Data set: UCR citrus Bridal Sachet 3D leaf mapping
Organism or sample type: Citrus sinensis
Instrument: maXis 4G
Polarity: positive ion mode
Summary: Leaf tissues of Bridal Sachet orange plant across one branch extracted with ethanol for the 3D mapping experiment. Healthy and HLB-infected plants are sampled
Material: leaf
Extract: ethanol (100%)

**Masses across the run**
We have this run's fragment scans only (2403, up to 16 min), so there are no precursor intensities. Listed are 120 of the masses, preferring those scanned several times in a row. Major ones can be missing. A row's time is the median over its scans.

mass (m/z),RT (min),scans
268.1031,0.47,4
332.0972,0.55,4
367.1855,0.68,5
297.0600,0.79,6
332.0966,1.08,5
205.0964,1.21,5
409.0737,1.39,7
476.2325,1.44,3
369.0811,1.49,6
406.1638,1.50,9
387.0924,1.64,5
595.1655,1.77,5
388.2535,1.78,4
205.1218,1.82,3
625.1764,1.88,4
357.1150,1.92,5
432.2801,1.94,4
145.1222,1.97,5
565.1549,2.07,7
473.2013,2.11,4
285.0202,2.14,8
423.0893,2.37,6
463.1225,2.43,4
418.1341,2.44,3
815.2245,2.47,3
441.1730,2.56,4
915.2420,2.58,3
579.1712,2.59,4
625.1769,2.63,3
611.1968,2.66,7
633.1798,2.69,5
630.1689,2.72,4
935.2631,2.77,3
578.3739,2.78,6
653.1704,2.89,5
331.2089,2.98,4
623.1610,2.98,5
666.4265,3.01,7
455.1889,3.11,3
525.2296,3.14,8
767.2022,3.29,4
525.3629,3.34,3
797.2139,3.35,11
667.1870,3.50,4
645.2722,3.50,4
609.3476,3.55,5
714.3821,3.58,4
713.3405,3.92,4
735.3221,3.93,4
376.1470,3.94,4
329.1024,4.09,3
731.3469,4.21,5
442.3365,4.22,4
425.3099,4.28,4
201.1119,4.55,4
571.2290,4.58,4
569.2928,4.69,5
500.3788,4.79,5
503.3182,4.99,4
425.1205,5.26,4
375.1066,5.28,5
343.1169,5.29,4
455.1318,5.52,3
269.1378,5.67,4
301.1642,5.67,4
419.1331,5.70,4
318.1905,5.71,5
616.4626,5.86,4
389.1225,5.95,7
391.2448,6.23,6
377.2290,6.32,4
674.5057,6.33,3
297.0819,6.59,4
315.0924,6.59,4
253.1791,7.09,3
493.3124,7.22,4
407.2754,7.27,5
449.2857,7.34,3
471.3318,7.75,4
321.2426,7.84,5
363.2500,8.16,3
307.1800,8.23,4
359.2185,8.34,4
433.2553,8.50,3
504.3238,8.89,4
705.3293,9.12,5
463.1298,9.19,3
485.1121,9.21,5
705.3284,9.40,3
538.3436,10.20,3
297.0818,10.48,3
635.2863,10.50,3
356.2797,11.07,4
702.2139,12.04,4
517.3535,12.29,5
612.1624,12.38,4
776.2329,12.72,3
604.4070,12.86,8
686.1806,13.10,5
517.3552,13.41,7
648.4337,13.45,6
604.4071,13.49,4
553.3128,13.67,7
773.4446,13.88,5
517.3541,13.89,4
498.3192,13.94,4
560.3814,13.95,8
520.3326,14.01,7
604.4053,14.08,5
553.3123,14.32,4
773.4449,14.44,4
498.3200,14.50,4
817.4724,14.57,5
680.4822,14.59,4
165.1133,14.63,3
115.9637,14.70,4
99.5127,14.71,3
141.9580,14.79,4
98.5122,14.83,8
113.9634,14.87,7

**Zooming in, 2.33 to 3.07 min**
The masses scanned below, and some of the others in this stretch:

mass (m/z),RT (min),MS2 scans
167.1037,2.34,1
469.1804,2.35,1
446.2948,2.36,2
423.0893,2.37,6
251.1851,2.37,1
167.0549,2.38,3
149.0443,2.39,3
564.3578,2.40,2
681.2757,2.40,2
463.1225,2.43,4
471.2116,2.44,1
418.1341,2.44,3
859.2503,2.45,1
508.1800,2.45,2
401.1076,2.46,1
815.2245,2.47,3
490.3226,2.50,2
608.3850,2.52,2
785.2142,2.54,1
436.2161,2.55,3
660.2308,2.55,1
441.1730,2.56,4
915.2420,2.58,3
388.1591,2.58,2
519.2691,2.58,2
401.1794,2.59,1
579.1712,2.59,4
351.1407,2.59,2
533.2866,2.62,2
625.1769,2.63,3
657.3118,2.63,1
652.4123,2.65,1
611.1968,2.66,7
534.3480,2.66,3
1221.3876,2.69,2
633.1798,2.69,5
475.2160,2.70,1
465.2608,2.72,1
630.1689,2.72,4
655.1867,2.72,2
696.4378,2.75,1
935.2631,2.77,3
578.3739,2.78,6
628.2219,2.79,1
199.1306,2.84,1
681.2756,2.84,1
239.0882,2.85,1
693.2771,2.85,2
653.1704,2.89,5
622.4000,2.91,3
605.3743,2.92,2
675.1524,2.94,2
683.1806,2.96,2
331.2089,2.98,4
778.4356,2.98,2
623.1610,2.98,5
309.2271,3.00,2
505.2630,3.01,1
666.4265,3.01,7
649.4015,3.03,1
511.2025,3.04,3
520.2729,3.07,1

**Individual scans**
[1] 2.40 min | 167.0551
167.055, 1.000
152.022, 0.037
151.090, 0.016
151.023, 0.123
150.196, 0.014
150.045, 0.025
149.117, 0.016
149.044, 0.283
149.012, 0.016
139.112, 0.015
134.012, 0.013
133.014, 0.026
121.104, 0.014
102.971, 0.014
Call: Likely formula C5H10O6 ([M+H]+, ion C5H11O6+). A better scan would help confirm this.
Candidates for C5H10O6 [M+H]+, with the chance of each: 0.24 Xylonic acid, O=C(O)C(O)C(O)C(O)CO; 0.05 Xylan,Birch, OC1OC(O)C(O)C(O)C1O; 0.71 not listed
Fragment ions: 133.014 = C4H5O5+; 149.044 = C5H9O5+ (H2O lost); 151.023 = C4H7O6+ (CH4 lost); 167.055 = C5H11O6+ (precursor)

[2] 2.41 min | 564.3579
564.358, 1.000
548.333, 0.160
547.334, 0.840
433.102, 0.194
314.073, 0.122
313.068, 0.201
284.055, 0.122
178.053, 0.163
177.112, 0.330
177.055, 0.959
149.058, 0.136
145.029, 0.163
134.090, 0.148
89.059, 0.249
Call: [M+NH4]+ of C24H50O13; a weak lead is dodecaethylene glycol, OCCOCCOCCOCCOCCOCCOCCOCCOCCOCCOCCOCCO or something close to it.
Candidates for C24H50O13 [M+NH4]+, with the chance of each: 0.43 dodecaethylene glycol, OCCOCCOCCOCCOCCOCCOCCOCCOCCOCCOCCOCCO; 0.57 not listed
Fragment ions: 89.059 = C4H9O2+; 145.029 = C9H5O2+; 149.058 = C9H9O2+; 177.055 = C10H9O3+; 177.112 = C8H17O4+; 547.334 = C24H51O13+ (NH3 lost); 564.358 = C24H54NO13+ (precursor)

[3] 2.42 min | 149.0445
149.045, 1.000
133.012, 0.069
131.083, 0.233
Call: Tentative composition C5H9O5+. A better scan would help confirm this.

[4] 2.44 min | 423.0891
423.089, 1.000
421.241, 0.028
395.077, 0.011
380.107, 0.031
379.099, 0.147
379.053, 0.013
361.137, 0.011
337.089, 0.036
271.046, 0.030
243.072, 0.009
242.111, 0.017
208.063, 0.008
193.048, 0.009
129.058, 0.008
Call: Tentative composition C17H20NaO11+.
Fragment ions: 243.072 = C7H15O9+ (C10H5NaO2 lost); 271.046 = C11H11O8+ (C6H9NaO3 lost); 337.089 = C14H18NaO8+ (C3H2O3 lost); 379.099 = C16H20NaO9+ (CO2 lost); 423.089 = C17H20NaO11+ (precursor)

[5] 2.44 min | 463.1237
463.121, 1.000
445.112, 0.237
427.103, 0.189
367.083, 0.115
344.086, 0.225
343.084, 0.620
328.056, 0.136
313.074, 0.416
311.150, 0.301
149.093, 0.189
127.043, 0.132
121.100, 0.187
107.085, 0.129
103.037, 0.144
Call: Ion formula C22H23O11+; adduct and structure open.
Fragment ions: 103.037 = C4H7O3+; 107.085 = C8H11+; 121.100 = C9H13+; 313.074 = C10H17O11+ (C12H6 lost); 367.083 = C20H15O7+; 427.103 = C22H19O9+ (2 H2O lost); 445.112 = C22H21O10+ (H2O lost); 463.121 = C22H23O11+ (precursor)

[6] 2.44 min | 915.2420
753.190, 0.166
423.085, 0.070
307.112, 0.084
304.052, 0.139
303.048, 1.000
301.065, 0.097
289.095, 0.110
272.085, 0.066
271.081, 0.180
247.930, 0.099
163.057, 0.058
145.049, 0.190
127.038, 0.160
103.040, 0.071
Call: Likely formula C39H46O25 ([M+H]+, ion C39H47O25+).
Fragment ions: 103.040 = C4H7O3+; 127.038 = C6H7O3+; 145.049 = C6H9O4+; 271.081 = C12H15O7+; 303.048 = C15H11O7+; 307.112 = C23H15O+; 423.085 = C26H15O6+

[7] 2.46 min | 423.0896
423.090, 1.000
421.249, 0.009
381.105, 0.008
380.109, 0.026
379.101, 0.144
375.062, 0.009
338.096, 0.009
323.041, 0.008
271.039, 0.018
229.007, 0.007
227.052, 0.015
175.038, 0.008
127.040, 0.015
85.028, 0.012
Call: Likely formula C17H20O11 ([M+Na]+, ion C17H20NaO11+).
Fragment ions: 85.028 = C4H5O2+; 127.040 = C6H7O3+; 175.038 = C10H7O3+; 227.052 = C8H12NaO6+ (C9H8O5 lost); 271.039 = C9H12NaO8+ (C8H8O3 lost); 323.041 = C14H11O9+; 379.101 = C16H20NaO9+ (CO2 lost); 423.090 = C17H20NaO11+ (precursor)

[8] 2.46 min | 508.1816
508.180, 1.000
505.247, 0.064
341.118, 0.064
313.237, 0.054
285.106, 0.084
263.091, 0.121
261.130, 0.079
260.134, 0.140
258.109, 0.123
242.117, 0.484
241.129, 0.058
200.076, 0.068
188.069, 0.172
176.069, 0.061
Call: Likely formula C24H29NO11 ([M+H]+, ion C24H30NO11+). A better scan would help confirm this.
Fragment ions: 176.069 = C10H10NO2+; 188.069 = C11H10NO2+; 200.076 = C5H14NO7+; 241.129 = C9H21O7+; 242.117 = C15H16NO2+; 261.130 = C12H21O6+; 263.091 = C14H15O5+; 341.118 = C23H17O3+; 508.180 = C24H30NO11+ (precursor)

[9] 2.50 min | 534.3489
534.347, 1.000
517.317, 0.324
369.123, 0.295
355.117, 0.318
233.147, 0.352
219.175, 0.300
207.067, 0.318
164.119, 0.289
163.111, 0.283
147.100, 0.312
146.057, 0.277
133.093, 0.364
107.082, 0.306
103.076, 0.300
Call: Tentative composition C23H52NO12+. A better scan would help confirm this.

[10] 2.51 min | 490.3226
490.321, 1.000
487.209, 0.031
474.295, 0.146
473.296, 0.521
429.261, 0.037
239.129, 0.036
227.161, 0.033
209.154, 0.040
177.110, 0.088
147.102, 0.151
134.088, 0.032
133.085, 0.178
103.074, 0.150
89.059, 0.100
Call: [M+NH4]+ of C21H44O11; best candidate, uncertain: COCCOCCOCCOCCOCCOCCOCCOCCOCCOCCO. Likely class: Organooxygen compounds.
Candidates for C21H44O11 [M+NH4]+, with the chance of each: 0.62 COCCOCCOCCOCCOCCOCCOCCOCCOCCOCCO; 0.38 not listed
Fragment ions: 89.059 = C4H9O2+; 103.074 = C5H11O2+; 133.085 = C6H13O3+; 147.102 = C7H15O3+; 209.154 = C13H21O2+; 473.296 = C21H45O11+ (NH3 lost); 490.321 = C21H48NO11+ (precursor)

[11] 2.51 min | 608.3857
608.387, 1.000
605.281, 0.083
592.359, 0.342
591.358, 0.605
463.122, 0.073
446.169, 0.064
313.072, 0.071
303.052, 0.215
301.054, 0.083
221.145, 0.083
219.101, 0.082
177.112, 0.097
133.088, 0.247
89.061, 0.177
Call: Tentative composition C26H58NO14+. A better scan would help confirm this.
Fragment ions: 89.061 = C4H9O2+; 177.112 = C8H17O4+; 219.101 = C13H15O3+; 591.358 = C26H55O14+ (NH3 lost); 608.387 = C26H58NO14+ (precursor)

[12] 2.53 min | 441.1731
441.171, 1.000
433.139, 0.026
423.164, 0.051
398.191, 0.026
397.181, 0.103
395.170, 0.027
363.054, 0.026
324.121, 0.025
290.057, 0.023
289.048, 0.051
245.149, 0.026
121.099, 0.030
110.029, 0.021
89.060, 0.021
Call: Tentative composition C19H30NaO10+.
Fragment ions: 89.060 = C4H9O2+; 245.149 = C14H22NaO2+ (C5H8O8 lost); 395.170 = C18H28NaO8+ (CH2O2 lost); 397.181 = C18H30NaO8+ (CO2 lost); 423.164 = C19H28NaO9+ (H2O lost); 441.171 = C19H30NaO10+ (precursor)

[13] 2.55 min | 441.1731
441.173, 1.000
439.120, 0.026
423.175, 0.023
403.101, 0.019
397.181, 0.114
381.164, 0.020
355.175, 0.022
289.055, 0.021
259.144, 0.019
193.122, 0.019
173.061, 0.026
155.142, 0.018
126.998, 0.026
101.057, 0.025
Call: Tentative composition C19H30NaO10+. A better scan would help confirm this.

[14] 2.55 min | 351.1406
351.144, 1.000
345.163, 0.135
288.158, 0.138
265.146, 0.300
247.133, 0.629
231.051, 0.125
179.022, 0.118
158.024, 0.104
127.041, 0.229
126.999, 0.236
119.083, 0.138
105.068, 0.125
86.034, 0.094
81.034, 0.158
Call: Tentative composition C16H24NaO7+. A better scan would help confirm this.

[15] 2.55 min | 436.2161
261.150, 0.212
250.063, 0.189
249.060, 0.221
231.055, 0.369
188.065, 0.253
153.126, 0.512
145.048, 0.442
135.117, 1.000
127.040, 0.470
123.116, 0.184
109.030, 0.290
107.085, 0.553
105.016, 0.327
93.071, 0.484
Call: Likely formula C19H30O10 ([M+NH4]+, ion C19H34NO10+).
Fragment ions: 105.016 = C3H5O4+; 107.085 = C8H11+; 123.116 = C9H15+; 127.040 = C6H7O3+; 135.117 = C10H15+; 145.048 = C6H9O4+; 153.126 = C10H17O+; 249.060 = C9H13O8+ (C10H21NO2 lost)

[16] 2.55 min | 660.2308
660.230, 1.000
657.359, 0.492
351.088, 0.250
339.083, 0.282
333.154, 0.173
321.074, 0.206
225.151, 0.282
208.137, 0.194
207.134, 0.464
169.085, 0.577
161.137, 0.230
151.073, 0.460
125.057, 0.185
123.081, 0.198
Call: Unknown.

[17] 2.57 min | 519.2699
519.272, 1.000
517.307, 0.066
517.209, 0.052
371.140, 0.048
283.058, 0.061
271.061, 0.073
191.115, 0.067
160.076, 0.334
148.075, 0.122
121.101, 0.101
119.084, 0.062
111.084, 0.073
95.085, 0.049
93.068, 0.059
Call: Likely formula C27H38N2O8 ([M+H]+, ion C27H39N2O8+). A better scan would help confirm this.
Fragment ions: 95.085 = C7H11+; 119.084 = C9H11+; 121.101 = C9H13+; 148.075 = C9H10NO+; 160.076 = C10H10NO+; 271.061 = C15H11O5+; 283.058 = C16H11O5+; 519.272 = C27H39N2O8+ (precursor)

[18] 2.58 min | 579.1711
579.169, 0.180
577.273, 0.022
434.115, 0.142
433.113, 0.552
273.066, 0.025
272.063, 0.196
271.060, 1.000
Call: [M+H]+ of C27H30O14; a weak lead is Isorhoifolin, CC1OC(OCC2OC(Oc3cc(O)c4c(=O)cc(-c5ccc(O)cc5)oc4c3)C(O)C(O)C2O)C(O)C(O)C1O or something close to it.
Fragment ions: 271.060 = C15H11O5+; 433.113 = C21H21O10+ (C6H10O4 lost); 579.169 = C27H31O14+ (precursor)

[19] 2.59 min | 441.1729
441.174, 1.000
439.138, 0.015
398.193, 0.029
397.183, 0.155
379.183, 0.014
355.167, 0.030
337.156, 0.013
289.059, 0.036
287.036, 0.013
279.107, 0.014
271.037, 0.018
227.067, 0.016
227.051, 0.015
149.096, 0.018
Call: Comes out with scan 15, and the two masses fit one molecule, C19H30O10, as [M+NH4]+ there and [M+Na]+ here. That would make the ion C19H30NaO10+.
Fragment ions: 149.096 = C10H13O+; 227.051 = C8H12NaO6+; 279.107 = C11H19O8+ (C8H11NaO2 lost); 397.183 = C18H30NaO8+ (CO2 lost)

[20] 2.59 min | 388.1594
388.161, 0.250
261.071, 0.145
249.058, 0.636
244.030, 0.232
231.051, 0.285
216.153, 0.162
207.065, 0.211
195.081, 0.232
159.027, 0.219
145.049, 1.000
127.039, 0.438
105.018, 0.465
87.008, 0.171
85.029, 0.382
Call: Likely formula C17H22O9 ([M+NH4]+, ion C17H26NO9+). Likely class: Organooxygen compounds. A better scan would help confirm this.
Candidates for C17H22O9 [M+NH4]+, with the chance of each: 0.17 O=C(O)CC(=O)OCC1OC(OCCc2ccccc2)C(O)C(O)C1O (in silico); 0.83 not listed
Fragment ions: 85.029 = C4H5O2+; 87.008 = C3H3O3+; 105.018 = C3H5O4+; 127.039 = C6H7O3+; 145.049 = C6H9O4+; 159.027 = C6H7O5+; 195.081 = C14H11O+; 207.065 = C11H11O4+ (C6H15NO5 lost); 231.051 = C9H11O7+ (C8H15NO2 lost); 249.058 = C9H13O8+ (C8H13NO lost); 388.161 = C17H26NO9+ (precursor)

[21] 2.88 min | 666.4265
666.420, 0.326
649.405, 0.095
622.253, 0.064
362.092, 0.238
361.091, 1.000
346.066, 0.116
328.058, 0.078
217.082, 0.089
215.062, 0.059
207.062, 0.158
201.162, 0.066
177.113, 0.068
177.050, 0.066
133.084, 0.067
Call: Tentative composition C29H64NO15+. A better scan would help confirm this.

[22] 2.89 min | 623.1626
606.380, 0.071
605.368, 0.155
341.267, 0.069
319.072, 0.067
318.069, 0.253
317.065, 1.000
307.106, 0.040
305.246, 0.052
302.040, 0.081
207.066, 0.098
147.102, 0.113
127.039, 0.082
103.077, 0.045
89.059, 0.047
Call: Likely formula C28H30O16 ([M+H]+, ion C28H31O16+).
Fragment ions: 89.059 = C4H9O2+; 127.039 = C6H7O3+; 147.102 = C7H15O3+; 207.066 = C11H11O4+; 317.065 = C16H13O7+

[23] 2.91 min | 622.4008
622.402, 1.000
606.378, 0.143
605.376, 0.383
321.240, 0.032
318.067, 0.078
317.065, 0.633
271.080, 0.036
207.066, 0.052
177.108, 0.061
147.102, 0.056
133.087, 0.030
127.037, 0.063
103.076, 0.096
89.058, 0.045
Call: Tentative composition C27H60NO14+.

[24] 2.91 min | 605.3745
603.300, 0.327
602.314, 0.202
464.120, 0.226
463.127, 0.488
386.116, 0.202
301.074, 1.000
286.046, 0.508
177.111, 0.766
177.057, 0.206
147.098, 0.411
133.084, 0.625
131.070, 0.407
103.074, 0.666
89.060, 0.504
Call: Likely formula C27H56O14 ([M+H]+, ion C27H57O14+).
Candidates for C27H56O14 [M+H]+, with the chance of each: 0.38 COCCOCCOCCOCCOCCOCCOCCOCCOCCOCCOCCOCCOCCO; 0.04 COCC(COCC(COCC(COCC(COCC(COCC(COCCO)OC)OC)OC)OC)OC)OC; 0.58 not listed
Fragment ions: 89.060 = C4H9O2+; 103.074 = C5H11O2+; 131.070 = C6H11O3+; 133.084 = C6H13O3+; 177.111 = C8H17O4+; 301.074 = C9H17O11+

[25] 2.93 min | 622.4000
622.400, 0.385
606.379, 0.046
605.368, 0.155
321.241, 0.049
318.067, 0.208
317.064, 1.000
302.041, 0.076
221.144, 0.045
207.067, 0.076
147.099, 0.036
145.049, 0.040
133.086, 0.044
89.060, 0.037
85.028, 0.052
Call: Comes out with scan 24, and the two masses fit one molecule, C27H56O14, as [M+H]+ there and [M+NH4]+ here. The ion is then C27H60NO14+.

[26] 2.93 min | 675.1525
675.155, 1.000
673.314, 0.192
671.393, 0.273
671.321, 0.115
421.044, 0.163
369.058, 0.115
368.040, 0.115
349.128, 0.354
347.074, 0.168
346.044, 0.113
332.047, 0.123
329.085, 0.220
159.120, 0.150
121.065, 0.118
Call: Tentative composition C29H32NaO17+.
Fragment ions: 121.065 = C8H9O+; 349.128 = C18H21O7+; 675.155 = C29H32NaO17+ (precursor)

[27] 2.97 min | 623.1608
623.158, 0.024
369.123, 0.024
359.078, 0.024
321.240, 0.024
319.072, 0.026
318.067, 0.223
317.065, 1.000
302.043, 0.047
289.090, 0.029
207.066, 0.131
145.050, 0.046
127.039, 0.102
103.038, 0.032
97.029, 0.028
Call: [M+H]+ of C28H30O16; a weak lead is COc1cc(-c2oc3cc(O)cc(O)c3c(=O)c2OC2OC(COC(=O)CC(C)(O)CC(=O)O)C(O)C(O)C2O)ccc1O or something close to it.
Fragment ions: 127.039 = C6H7O3+; 145.050 = C6H9O4+; 207.066 = C11H11O4+; 317.065 = C16H13O7+; 623.158 = C28H31O16+ (precursor)

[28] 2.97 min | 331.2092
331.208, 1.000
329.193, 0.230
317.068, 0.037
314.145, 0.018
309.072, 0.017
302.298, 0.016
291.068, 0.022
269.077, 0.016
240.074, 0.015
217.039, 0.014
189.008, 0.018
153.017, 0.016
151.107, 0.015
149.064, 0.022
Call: Tentative composition C15H32NaO6+. This ion alone may not settle the call.

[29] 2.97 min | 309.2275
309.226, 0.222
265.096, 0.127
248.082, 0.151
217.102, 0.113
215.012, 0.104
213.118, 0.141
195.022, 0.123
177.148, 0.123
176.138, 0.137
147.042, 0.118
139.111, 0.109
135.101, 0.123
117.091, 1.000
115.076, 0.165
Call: Likely formula C15H32O6 ([M+H]+, ion C15H33O6+).
Candidates for C15H32O6 [M+H]+, with the chance of each: 0.36 PPG (5), CC(O)COC(C)COC(C)COC(C)COC(C)CO; 0.64 not listed
Fragment ions: 115.076 = C6H11O2+; 117.091 = C6H13O2+ (C9H20O4 lost); 135.101 = C6H15O3+ (C9H18O3 lost); 139.111 = C9H15O+; 177.148 = C9H21O3+ (C6H12O3 lost); 309.226 = C15H33O6+ (precursor)

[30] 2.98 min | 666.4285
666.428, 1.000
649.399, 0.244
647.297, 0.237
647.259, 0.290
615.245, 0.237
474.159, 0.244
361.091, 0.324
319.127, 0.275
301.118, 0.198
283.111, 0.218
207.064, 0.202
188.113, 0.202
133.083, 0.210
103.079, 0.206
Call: Tentative composition C29H64NO15+. A better scan would help confirm this.

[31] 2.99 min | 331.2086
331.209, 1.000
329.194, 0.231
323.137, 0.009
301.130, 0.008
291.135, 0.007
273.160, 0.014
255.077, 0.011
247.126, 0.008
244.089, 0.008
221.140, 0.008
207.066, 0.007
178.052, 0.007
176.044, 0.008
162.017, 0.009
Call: Comes out with scan 29, and the two masses fit one molecule, C15H32O6, as [M+H]+ there and [M+Na]+ here. That would make the ion C15H32NaO6+.

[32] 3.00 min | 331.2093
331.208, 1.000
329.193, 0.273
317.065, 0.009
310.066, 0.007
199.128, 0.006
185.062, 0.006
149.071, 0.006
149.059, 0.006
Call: Comes out with scan 29, and the two masses fit one molecule, C15H32O6, as [M+H]+ there and [M+Na]+ here. The ion is then C15H32NaO6+.

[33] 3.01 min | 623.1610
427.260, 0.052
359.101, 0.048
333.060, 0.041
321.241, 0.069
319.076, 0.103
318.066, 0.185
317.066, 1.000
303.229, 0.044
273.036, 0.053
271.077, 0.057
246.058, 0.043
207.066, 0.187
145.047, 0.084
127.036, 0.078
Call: [M+H]+ of C28H30O16; a weak lead is COc1cc(-c2oc3cc(O)cc(O)c3c(=O)c2OC2OC(COC(=O)CC(C)(O)CC(=O)O)C(O)C(O)C2O)ccc1O or something close to it.
Fragment ions: 207.066 = C11H11O4+; 273.036 = C14H9O6+; 317.066 = C16H13O7+; 333.060 = C16H13O8+

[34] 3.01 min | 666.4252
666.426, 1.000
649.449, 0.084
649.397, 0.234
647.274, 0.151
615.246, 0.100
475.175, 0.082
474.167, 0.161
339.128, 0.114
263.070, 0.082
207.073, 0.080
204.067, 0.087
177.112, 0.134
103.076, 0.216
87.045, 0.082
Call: Tentative composition C29H64NO15+. A better scan would help confirm this.
Fragment ions: 87.045 = C4H7O2+; 103.076 = C5H11O2+; 177.112 = C8H17O4+; 263.070 = C17H11O3+; 339.128 = C13H23O10+; 649.397 = C29H61O15+ (NH3 lost); 666.426 = C29H64NO15+ (precursor)

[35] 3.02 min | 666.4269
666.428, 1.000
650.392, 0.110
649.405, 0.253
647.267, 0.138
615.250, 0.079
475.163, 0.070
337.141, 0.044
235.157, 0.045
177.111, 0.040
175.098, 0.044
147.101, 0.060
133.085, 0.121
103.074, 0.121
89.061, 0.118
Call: Tentative composition C29H64NO15+.
Fragment ions: 89.061 = C4H9O2+; 103.074 = C5H11O2+; 133.085 = C6H13O3+; 147.101 = C7H15O3+; 177.111 = C8H17O4+; 337.141 = C21H21O4+; 650.392 = C28H60NO15+ (CH4 lost); 666.428 = C29H64NO15+ (precursor)

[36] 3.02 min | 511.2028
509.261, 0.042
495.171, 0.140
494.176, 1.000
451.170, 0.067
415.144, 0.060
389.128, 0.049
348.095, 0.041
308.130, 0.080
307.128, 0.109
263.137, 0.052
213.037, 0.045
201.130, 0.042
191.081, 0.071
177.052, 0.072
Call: Tentative formulas, best first: C25H30F3N2O6+, score 0.20; C23H35N4O5S2+, score 0.10; C31H31N2O3S+, score 0.08. Neutral losses: NH3 to 494.176.

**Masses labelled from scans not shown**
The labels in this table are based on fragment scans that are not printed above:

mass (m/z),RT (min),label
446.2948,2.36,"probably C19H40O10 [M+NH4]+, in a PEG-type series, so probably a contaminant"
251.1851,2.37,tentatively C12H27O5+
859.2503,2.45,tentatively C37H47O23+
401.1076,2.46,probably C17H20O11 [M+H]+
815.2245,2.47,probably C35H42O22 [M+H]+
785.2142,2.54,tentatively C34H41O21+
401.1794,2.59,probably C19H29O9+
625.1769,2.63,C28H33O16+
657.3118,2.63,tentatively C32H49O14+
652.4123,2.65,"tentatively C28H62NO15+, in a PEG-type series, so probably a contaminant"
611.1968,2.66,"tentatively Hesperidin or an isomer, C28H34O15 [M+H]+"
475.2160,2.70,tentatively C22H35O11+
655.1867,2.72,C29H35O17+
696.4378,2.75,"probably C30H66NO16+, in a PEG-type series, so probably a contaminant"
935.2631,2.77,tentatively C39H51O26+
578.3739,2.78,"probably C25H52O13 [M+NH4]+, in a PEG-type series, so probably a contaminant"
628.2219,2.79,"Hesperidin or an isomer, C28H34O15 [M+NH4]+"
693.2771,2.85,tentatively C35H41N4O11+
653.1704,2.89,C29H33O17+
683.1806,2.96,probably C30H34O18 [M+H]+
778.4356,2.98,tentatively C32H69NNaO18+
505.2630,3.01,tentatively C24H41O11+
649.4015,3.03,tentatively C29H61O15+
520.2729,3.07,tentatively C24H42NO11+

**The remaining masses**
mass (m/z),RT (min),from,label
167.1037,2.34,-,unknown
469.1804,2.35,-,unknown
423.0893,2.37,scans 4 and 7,probably C17H20O11 [M+Na]+
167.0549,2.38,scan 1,probably C5H10O6 [M+H]+
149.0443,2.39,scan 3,tentatively C5H9O5+
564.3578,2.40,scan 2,"tentatively dodecaethylene glycol or an isomer, C24H50O13 [M+NH4]+, usually a lab contaminant"
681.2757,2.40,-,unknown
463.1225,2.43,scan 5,C22H23O11+
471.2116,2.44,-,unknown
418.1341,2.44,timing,probably [M+NH4]+ of the molecule that gives 423.0893 (C17H20O11)
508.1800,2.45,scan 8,probably C24H29NO11 [M+H]+
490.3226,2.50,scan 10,"tentatively COCCOCCOCCOCCOCCOCCOCCOCCOCCOCCO, C21H44O11 [M+NH4]+, usually a lab contaminant"
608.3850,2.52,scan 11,"tentatively C26H58NO14+, in a PEG-type series, so probably a contaminant"
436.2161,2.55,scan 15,probably C19H30O10 [M+NH4]+
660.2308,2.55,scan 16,unknown
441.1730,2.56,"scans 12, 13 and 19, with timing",probably [M+Na]+ of the molecule that gives 436.2161 (C19H30O10)
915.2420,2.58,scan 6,probably C39H46O25 [M+H]+
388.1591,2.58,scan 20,probably C17H22O9 [M+NH4]+
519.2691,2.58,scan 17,probably C27H38N2O8 [M+H]+
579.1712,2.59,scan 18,"tentatively Isorhoifolin or an isomer, C27H30O14 [M+H]+"
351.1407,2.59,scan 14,tentatively C16H24NaO7+
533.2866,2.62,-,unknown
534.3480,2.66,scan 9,"tentatively C23H52NO12+, in a PEG-type series, so probably a contaminant"
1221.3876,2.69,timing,probably [2M+H]+ of the molecule that gives 611.1968 (tentatively Hesperidin or an isomer)
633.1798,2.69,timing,probably [M+Na]+ of the molecule that gives 611.1968 (tentatively Hesperidin or an isomer)
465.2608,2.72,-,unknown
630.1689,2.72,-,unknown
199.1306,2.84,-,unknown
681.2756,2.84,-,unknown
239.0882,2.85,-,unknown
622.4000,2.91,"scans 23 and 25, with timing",probably [M+NH4]+ of the molecule that gives 605.3743 (C27H56O14)
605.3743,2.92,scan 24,probably C27H56O14 [M+H]+
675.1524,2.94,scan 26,tentatively C29H32NaO17+
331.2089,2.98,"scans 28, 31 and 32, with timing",probably [M+Na]+ of the molecule that gives 309.2271 (C15H32O6)
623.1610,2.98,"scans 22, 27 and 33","tentatively COc1cc(-c2oc3cc(O)cc(O)c3c(=O)c2OC2OC(COC(=O)CC(C)(O)CC(=O)O)C(O)C(O)C2O)ccc1O or an isomer, C28H30O16 [M+H]+"
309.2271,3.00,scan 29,probably C15H32O6 [M+H]+
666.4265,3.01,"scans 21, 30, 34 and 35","tentatively C29H64NO15+, in a PEG-type series, so probably a contaminant"
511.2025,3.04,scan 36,unknown

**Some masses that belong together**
- At 2.37 min, 2 masses probably come from one molecule, C17H20O11: 423.0893 [M+Na]+ and 418.1341 [M+NH4]+.
- At 2.55 min, 2 masses probably come from one molecule, C19H30O10: 436.2161 [M+NH4]+ and 441.1730 [M+Na]+.
- At 2.66 min, 3 masses probably come from one molecule, tentatively Hesperidin or an isomer (C28H34O15): 611.1968 [M+H]+, 633.1798 [M+Na]+ and 1221.3876 [2M+H]+.
- At 2.92 min, 2 masses probably come from one molecule, C27H56O14: 605.3743 [M+H]+ and 622.4000 [M+NH4]+.
- At 3.00 min, 2 masses probably come from one molecule, C15H32O6: 309.2271 [M+H]+ and 331.2089 [M+Na]+.